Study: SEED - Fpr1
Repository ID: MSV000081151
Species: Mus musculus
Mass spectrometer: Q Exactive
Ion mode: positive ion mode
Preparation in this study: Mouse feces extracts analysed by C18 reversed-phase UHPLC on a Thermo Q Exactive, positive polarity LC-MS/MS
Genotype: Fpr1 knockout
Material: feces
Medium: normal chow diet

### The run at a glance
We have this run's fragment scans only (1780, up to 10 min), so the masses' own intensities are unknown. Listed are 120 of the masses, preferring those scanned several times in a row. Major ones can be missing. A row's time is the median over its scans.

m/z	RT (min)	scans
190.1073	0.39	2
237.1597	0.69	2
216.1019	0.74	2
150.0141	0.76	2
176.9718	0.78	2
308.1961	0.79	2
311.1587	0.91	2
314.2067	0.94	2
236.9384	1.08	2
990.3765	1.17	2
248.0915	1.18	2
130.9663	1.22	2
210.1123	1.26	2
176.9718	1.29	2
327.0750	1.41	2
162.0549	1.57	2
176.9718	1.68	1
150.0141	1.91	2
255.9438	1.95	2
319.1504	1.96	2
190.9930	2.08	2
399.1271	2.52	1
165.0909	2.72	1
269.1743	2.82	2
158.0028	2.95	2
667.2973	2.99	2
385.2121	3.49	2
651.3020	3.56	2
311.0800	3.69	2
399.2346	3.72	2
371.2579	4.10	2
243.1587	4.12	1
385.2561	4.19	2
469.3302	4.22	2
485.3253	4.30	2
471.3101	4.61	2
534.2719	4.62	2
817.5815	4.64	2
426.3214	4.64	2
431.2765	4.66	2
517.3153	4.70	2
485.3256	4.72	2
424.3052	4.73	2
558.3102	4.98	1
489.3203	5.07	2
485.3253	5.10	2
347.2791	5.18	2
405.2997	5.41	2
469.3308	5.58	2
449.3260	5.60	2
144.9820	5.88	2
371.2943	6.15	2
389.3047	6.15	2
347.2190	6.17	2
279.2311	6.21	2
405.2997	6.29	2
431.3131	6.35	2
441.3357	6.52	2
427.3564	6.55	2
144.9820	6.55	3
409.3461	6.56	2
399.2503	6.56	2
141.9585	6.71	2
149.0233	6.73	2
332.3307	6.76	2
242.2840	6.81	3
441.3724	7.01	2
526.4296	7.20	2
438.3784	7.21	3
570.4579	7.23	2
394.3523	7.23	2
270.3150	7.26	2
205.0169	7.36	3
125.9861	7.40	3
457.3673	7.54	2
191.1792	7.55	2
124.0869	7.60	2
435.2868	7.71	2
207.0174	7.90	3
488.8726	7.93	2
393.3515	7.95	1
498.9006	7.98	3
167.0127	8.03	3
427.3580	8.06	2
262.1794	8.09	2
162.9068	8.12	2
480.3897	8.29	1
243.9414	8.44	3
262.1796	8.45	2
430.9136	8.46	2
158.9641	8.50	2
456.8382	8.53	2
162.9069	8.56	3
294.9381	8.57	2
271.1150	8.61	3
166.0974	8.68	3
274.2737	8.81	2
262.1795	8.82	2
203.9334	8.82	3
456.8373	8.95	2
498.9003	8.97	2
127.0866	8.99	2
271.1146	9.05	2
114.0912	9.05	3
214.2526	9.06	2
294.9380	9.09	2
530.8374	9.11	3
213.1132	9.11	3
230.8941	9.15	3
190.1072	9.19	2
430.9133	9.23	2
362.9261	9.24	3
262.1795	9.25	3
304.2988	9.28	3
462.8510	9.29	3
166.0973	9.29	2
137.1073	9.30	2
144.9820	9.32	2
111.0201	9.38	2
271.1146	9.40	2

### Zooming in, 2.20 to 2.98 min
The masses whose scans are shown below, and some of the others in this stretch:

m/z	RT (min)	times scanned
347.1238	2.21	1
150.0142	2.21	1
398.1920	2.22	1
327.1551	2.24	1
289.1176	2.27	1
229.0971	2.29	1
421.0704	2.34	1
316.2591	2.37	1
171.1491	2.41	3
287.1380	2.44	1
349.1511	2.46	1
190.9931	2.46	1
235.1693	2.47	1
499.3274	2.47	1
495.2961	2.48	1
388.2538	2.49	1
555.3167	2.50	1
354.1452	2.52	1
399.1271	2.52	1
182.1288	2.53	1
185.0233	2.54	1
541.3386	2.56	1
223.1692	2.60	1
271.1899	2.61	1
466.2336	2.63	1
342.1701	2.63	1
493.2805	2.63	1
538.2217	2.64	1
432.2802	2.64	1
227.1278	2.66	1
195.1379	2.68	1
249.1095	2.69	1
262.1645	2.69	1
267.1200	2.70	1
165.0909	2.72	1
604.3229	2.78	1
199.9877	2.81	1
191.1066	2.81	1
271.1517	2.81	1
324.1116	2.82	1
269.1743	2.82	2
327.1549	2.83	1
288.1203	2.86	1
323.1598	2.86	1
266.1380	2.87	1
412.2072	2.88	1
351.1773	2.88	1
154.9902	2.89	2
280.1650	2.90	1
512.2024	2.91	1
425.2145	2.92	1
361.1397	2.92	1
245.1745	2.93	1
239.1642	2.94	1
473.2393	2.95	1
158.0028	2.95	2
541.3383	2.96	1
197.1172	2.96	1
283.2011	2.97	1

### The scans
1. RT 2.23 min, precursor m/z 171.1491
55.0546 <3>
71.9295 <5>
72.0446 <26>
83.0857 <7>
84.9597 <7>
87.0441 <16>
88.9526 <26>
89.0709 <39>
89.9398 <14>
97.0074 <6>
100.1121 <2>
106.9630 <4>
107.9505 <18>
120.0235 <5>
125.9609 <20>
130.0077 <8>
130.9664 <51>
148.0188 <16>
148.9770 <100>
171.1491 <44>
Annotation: Tentative composition C9H19N2O+. Some main peaks are unassigned, so the spectrum may be mixed.

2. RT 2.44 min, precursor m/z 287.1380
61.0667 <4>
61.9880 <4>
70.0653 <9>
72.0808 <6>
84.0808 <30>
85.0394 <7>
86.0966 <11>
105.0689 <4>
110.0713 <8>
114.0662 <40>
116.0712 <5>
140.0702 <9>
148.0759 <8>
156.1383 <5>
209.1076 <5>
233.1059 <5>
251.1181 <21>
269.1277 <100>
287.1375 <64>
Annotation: Mass differences fit H2O to 269.1277, 2 H2O to 251.1181. Low-mass fragments fit 116.0712 C5H10NO2+, 114.0662 C4H8N3O+, 110.0713 C5H8N3+, 86.0966 C5H12N+, 85.0394 C3H5N2O+, 84.0808 C5H10N+, 72.0808 C4H10N+, 70.0653 C4H8N+.

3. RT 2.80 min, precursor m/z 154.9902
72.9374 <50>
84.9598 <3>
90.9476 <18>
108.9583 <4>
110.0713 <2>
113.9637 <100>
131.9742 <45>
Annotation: Likely inorganic or metal-containing ion.

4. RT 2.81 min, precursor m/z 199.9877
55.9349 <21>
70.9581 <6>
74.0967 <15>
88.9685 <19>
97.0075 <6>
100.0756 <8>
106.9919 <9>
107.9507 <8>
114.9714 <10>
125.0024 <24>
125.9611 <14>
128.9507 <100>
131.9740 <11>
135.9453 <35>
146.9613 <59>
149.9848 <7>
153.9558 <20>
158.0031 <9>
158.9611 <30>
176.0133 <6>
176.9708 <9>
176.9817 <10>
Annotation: Likely inorganic or metal-containing ion.

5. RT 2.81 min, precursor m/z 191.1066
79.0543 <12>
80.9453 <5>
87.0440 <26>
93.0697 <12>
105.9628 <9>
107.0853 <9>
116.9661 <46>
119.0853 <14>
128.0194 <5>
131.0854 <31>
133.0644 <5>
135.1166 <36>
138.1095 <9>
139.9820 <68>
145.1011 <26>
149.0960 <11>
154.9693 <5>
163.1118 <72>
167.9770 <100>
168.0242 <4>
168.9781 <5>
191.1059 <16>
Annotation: Tentative composition C12H15O2+.
Peaks: 79.0543 C6H7+ (loss of C6H8O2); 87.0440 C4H7O2+ (loss of C8H8); 93.0697 C7H9+ (loss of C5H6O2); 107.0853 C8H11+ (loss of C4H4O2); 119.0853 C9H11+ (loss of C3H4O2); 131.0854 C10H11+ (loss of C2H4O2); 133.0644 C9H9O+ (loss of C3H6O); 135.1166 C10H15+ (loss of C2O2); 145.1011 C11H13+ (loss of CH2O2); 149.0960 C10H13O+ (loss of C2H2O); 163.1118 C11H15O+ (loss of CO); 191.1059 C12H15O2+ precursor
Ranked candidates for C12H14O2 [M+H]+: Ligustilide, CCCC=C1OC(=O)C2=C1CCC=C2 18%; none of these 82%

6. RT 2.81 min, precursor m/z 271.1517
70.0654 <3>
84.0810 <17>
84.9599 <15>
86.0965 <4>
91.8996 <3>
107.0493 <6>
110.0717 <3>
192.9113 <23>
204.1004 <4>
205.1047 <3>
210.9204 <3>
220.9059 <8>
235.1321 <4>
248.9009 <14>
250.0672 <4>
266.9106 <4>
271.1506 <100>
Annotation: Low-mass fragments fit 86.0965 C5H12N+, 84.0810 C5H10N+, 70.0654 C4H8N+.

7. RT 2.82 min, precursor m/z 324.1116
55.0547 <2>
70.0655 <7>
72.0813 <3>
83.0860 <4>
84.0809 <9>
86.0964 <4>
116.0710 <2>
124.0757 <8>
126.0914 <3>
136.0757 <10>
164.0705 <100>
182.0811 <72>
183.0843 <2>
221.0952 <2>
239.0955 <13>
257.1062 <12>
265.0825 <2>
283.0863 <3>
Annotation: Low-mass fragments fit 136.0757 C8H10NO+, 124.0757 C7H10NO+, 84.0809 C5H10N+, 70.0655 C4H8N+.

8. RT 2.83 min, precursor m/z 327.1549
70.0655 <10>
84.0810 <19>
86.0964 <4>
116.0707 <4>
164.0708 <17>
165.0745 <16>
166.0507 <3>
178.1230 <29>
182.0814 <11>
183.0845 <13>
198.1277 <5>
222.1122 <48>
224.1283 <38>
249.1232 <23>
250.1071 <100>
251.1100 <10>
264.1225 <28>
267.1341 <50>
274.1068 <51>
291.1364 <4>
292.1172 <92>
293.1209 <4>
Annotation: Tentative composition C15H23N2O6+.
Peaks: 70.0655 C4H8N+; 84.0810 C5H10N+; 86.0964 C5H12N+; 116.0707 C5H10NO2+; 164.0708 C9H10NO2+ (loss of C6H13NO4); 178.1230 C11H16NO+ (loss of C4H7NO5); 182.0814 C9H12NO3+ (loss of C6H11NO3); 198.1277 C14H16N+; 222.1122 C12H16NO3+ (loss of C3H7NO3); 224.1283 C12H18NO3+ (loss of C3H5NO3); 249.1232 C13H17N2O3+ (loss of C2H6O3); 250.1071 C13H16NO4+ (loss of C2H7NO2); 264.1225 C14H18NO4+ (loss of CH5NO2); 267.1341 C13H19N2O4+ (loss of C2H4O2); 274.1068 C15H16NO4+ (loss of 2 H2O + NH3); 292.1172 C15H18NO5+ (loss of H2O + NH3)

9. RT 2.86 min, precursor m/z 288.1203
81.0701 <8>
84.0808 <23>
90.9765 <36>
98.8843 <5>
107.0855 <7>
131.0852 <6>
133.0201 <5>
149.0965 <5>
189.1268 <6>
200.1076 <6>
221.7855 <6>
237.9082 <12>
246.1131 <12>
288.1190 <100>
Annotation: Tentative composition C14H19NNaO4+. A better scan would help confirm this.
Peaks: 81.0701 C6H9+; 84.0808 C5H10N+; 107.0855 C8H11+ (loss of C6H8NNaO4); 131.0852 C10H11+ (loss of C4H8NNaO4); 149.0965 C10H13O+ (loss of C4H6NNaO3); 189.1268 C13H17O+ (loss of CH2NNaO3); 200.1076 C13H14NO+; 246.1131 C14H16NO3+; 288.1190 C14H19NNaO4+ precursor

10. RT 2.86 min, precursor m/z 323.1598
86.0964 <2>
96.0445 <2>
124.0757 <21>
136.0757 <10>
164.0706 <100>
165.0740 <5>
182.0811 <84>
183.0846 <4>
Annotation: Tentative composition C16H23N2O5+.
Peaks: 124.0757 C7H10NO+ (loss of C9H13NO4); 136.0757 C8H10NO+ (loss of C8H13NO4); 164.0706 C9H10NO2+ (loss of C7H13NO3); 182.0811 C9H12NO3+ (loss of C7H11NO2)

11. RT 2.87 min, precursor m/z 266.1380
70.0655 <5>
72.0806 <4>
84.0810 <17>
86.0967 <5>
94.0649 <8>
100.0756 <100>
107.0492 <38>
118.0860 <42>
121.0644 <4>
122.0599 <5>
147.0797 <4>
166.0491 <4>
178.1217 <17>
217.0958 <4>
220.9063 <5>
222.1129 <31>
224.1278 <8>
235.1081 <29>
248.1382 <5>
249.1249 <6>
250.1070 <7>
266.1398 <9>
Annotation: Tentative composition C14H20NO4+. A better scan would help confirm this.
Peaks: 70.0655 C4H8N+ (loss of C10H12O4); 84.0810 C5H10N+ (loss of C9H10O4); 86.0967 C5H12N+ (loss of C9H8O4); 94.0649 C6H8N+ (loss of C8H12O4); 100.0756 C5H10NO+ (loss of C9H10O3); 107.0492 C7H7O+ (loss of C7H13NO3); 118.0860 C5H12NO2+ (loss of C9H8O2); 121.0644 C8H9O+ (loss of C6H11NO3); 122.0599 C7H8NO+ (loss of C7H12O3); 147.0797 C10H11O+ (loss of C4H9NO3); 178.1217 C11H16NO+ (loss of C3H4O3); 222.1129 C12H16NO3+ (loss of C2H4O); 224.1278 C12H18NO3+ (loss of C2H2O); 250.1070 C13H16NO4+ (loss of CH4); 266.1398 C14H20NO4+ precursor

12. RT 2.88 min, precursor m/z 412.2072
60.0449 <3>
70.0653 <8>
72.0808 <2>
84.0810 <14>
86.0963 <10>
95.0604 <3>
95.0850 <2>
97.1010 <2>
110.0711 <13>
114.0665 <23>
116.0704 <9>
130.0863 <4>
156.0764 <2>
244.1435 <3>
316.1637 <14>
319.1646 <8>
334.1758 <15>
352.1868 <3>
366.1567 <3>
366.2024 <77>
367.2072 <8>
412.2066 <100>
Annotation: Tentative composition C19H30N3O7+. Another ion of the same compound would help confirm this.
Peaks: 70.0653 C4H8N+; 84.0810 C5H10N+; 86.0963 C5H12N+; 110.0711 C5H8N3+; 114.0665 C4H8N3O+; 116.0704 C5H10NO2+; 130.0863 C6H12NO2+; 316.1637 C14H24N2O6+•; 319.1646 C17H23N2O4+ (loss of C2H7NO3); 334.1758 C17H24N3O4+ (loss of C2H6O3); 366.2024 C18H28N3O5+ (loss of CH2O2); 412.2066 C19H30N3O7+ precursor

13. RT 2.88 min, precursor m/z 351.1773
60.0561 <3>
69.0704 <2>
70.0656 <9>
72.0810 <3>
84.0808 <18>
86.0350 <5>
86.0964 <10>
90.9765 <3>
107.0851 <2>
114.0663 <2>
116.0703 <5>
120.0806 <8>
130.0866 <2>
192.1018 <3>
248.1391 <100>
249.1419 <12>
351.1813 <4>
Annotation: Low-mass fragments fit 120.0806 C8H10N+, 86.0964 C5H12N+, 84.0808 C5H10N+, 70.0656 C4H8N+.

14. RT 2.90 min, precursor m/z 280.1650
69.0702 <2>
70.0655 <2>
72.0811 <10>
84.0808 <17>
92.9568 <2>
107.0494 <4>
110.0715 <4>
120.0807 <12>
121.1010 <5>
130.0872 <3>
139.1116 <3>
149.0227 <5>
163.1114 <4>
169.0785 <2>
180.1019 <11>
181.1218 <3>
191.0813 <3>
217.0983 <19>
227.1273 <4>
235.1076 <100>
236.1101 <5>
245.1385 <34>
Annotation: Tentative composition C14H22N3O3+.
Peaks: 72.0811 C4H10N+; 84.0808 C5H10N+ (loss of C9H12N2O3); 120.0807 C8H10N+ (loss of C6H12N2O3); 121.1010 C9H13+ (loss of C5H9N3O3); 149.0227 C8H5O3+ (loss of C6H17N3); 163.1114 C11H15O+ (loss of C3H7N3O2); 180.1019 C10H14NO2+ (loss of C4H8N2O); 235.1076 C12H15N2O3+ (loss of C2H7N)

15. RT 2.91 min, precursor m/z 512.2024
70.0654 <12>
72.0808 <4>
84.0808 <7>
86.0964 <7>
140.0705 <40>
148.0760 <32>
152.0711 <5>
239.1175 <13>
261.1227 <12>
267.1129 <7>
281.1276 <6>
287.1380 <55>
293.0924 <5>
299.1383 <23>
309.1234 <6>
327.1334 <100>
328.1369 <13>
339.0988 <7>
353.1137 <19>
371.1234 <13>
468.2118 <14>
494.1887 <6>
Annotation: Tentative composition C26H30N3O8+.
Peaks: 70.0654 C4H8N+; 72.0808 C4H10N+; 84.0808 C5H10N+; 86.0964 C5H12N+; 140.0705 C7H10NO2+; 148.0760 C9H10NO+; 152.0711 C8H10NO2+; 239.1175 C15H15N2O+; 261.1227 C14H17N2O3+; 267.1129 C16H15N2O2+; 281.1276 C17H17N2O2+; 287.1380 C16H19N2O3+; 293.0924 C17H13N2O3+; 299.1383 C17H19N2O3+; 309.1234 C18H17N2O3+; 327.1334 C18H19N2O4+ (loss of C8H11NO4); 339.0988 C18H15N2O5+ (loss of C8H15NO3); 353.1137 C19H17N2O5+ (loss of C7H13NO3); 371.1234 C19H19N2O6+ (loss of C7H11NO2); 468.2118 C25H30N3O6+ (loss of CO2)

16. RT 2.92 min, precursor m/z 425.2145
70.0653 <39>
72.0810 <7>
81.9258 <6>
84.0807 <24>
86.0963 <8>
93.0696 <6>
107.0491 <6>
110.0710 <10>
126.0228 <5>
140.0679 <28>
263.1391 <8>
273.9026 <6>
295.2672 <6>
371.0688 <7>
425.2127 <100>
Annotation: Tentative composition C18H29N6O6+. This spectrum alone may not be enough to confirm it.
Peaks: 70.0653 C4H8N+; 72.0810 C4H10N+; 84.0807 C5H10N+; 86.0963 C5H12N+; 93.0696 C7H9+; 107.0491 C7H7O+; 110.0710 C5H8N3+; 263.1391 C14H19N2O3+ (loss of C4H10N4O3); 425.2127 C18H29N6O6+ precursor
Ranked candidates for C18H28N6O6 [M+H]+: Ser-Arg-Tyr, NC(N)=NCCCC(NC(=O)C(N)CO)C(=O)NC(Cc1ccc(O)cc1)C(=O)O 22%; none of these 78%

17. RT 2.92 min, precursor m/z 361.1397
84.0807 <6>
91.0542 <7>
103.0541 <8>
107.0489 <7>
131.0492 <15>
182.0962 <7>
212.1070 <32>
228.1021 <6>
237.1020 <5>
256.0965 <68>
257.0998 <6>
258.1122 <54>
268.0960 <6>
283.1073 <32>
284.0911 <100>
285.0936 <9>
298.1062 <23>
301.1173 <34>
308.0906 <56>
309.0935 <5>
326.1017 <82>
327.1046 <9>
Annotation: Tentative composition C18H21N2O6+. A better scan would help confirm this.
Peaks: 84.0807 C5H10N+; 91.0542 C7H7+; 103.0541 C8H7+; 107.0489 C7H7O+; 131.0492 C9H7O+; 182.0962 C13H12N+ (loss of C5H9NO6); 212.1070 C14H14NO+ (loss of C4H7NO5); 228.1021 C14H14NO2+ (loss of C4H7NO4); 237.1020 C15H13N2O+ (loss of C3H8O5); 256.0965 C15H14NO3+ (loss of C3H7NO3); 258.1122 C15H16NO3+ (loss of C3H5NO3); 268.0960 C16H14NO3+ (loss of C2H7NO3); 283.1073 C16H15N2O3+ (loss of C2H6O3); 284.0911 C16H14NO4+ (loss of C2H7NO2); 298.1062 C17H16NO4+ (loss of CH5NO2); 301.1173 C16H17N2O4+ (loss of C2H4O2); 308.0906 C18H14NO4+ (loss of 2 H2O + NH3); 326.1017 C18H16NO5+ (loss of H2O + NH3)

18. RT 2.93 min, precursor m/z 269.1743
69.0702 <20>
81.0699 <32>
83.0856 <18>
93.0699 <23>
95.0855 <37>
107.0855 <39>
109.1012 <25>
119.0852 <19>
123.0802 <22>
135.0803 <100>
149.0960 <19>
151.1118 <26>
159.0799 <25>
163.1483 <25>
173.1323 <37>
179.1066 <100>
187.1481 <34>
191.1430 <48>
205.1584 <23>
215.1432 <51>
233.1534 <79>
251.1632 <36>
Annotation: Mass differences fit H2O to 251.1632, 2 H2O to 233.1534, 3 H2O to 215.1432, CH2O2 + H2O to 205.1584. Low-mass fragments fit 163.1483 C12H19+, 151.1118 C10H15O+, 149.0960 C10H13O+, 135.0803 C9H11O+, 123.0802 C8H11O+, 119.0852 C9H11+, 109.1012 C8H13+, 107.0855 C8H11+, 95.0855 C7H11+, 93.0699 C7H9+, 83.0856 C6H11+, 81.0699 C6H9+, 69.0702 C5H9+.

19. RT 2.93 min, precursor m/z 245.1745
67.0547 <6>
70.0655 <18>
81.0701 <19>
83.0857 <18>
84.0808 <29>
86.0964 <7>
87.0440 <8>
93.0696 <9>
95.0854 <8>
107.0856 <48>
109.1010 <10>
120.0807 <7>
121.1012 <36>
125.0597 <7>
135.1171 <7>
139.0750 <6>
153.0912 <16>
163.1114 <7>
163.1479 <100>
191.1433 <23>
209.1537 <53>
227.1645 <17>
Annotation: Mass differences fit H2O to 227.1645, 2 H2O to 209.1537, 3 H2O to 191.1433. Low-mass fragments fit 120.0807 C8H10N+, 109.1010 C8H13+, 95.0854 C7H11+, 87.0440 C4H7O2+, 86.0964 C5H12N+, 84.0808 C5H10N+, 83.0857 C6H11+, 81.0701 C6H9+, 70.0655 C4H8N+, 67.0547 C5H7+.

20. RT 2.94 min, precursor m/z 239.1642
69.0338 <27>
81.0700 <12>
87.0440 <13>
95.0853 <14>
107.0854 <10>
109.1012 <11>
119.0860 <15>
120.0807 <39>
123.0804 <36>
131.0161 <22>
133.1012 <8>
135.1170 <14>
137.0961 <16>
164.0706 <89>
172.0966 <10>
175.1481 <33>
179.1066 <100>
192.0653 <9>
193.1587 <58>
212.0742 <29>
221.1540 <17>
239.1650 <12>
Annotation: Mass differences fit H2O to 221.1540, CH2O2 to 193.1587, CH2O2 + H2O to 175.1481. Low-mass fragments fit 137.0961 C9H13O+, 135.1170 C10H15+, 133.1012 C10H13+, 123.0804 C8H11O+, 119.0860 C9H11+, 109.1012 C8H13+, 107.0854 C8H11+, 95.0853 C7H11+, 87.0440 C4H7O2+, 81.0700 C6H9+, 69.0338 C4H5O+.

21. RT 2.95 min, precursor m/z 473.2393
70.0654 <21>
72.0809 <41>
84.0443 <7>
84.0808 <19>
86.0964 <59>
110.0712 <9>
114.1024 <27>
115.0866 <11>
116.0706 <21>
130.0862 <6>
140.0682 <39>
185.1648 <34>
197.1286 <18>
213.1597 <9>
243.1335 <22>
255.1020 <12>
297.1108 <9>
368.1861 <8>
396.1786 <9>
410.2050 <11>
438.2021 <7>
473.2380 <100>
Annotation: Ion C24H33N4O6+, likely [M+H]+ of C24H32N4O6; structure open. A better scan would help confirm this.
Peaks: 70.0654 C4H8N+; 72.0809 C4H10N+; 84.0443 C4H6NO+; 84.0808 C5H10N+; 86.0964 C5H12N+; 110.0712 C5H8N3+; 114.1024 C5H12N3+; 115.0866 C5H11N2O+; 116.0706 C5H10NO2+; 130.0862 C6H12NO2+; 185.1648 C10H21N2O+; 197.1286 C10H17N2O2+; 213.1597 C11H21N2O2+; 243.1335 C11H19N2O4+; 255.1020 C16H15O3+; 368.1861 C22H26NO4+ (loss of C2H7N3O2); 396.1786 C21H24N4O4+•; 438.2021 C24H28N3O5+ (loss of H2O + NH3); 473.2380 C24H33N4O6+ precursor

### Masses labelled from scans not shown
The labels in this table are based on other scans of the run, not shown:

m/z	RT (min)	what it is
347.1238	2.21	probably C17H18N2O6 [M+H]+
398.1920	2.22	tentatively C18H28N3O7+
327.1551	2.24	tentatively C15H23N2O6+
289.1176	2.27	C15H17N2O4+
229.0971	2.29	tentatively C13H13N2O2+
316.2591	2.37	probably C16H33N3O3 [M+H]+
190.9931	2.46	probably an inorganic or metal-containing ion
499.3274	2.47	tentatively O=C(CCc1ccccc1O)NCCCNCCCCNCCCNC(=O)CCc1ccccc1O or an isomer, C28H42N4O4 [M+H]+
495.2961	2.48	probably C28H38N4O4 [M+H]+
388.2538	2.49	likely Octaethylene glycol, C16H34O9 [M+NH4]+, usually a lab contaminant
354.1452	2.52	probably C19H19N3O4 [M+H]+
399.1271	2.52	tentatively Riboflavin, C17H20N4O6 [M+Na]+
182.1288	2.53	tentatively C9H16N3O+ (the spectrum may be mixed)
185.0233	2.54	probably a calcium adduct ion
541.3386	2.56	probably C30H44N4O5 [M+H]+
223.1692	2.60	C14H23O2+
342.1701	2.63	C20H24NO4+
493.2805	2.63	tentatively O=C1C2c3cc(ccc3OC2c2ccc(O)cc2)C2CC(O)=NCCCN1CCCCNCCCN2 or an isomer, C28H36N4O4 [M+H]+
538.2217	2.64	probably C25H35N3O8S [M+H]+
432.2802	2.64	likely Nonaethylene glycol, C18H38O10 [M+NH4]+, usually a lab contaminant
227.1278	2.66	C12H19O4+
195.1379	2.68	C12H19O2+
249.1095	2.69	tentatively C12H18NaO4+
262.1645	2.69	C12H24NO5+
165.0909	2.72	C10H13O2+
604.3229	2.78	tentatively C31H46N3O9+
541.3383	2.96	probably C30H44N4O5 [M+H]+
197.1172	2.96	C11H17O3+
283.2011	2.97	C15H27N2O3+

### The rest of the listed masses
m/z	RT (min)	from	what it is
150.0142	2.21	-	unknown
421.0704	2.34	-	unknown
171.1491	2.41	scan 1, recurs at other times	tentatively C9H19N2O+ (the spectrum may be mixed) (perhaps background, or a peak's tail)
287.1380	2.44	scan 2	unknown
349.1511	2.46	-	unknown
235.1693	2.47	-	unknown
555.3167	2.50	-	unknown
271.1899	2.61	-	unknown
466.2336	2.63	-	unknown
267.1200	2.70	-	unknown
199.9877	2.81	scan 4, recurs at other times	probably an inorganic or metal-containing ion (perhaps background, or a peak's tail)
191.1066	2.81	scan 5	tentatively C12H15O2+
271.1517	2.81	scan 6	unknown
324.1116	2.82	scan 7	unknown
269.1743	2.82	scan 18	unknown
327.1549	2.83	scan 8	tentatively C15H23N2O6+
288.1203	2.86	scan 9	tentatively C14H19NNaO4+
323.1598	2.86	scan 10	tentatively C16H23N2O5+
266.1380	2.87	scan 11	tentatively C14H20NO4+
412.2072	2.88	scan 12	tentatively C19H30N3O7+
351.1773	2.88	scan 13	unknown
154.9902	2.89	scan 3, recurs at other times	probably an inorganic or metal-containing ion (perhaps background, or a peak's tail)
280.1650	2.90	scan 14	tentatively C14H22N3O3+
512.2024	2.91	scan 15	tentatively C26H30N3O8+
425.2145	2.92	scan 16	tentatively C18H29N6O6+
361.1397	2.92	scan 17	tentatively C18H21N2O6+
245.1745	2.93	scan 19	unknown
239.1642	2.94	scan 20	unknown
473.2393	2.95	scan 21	probably C24H32N4O6 [M+H]+
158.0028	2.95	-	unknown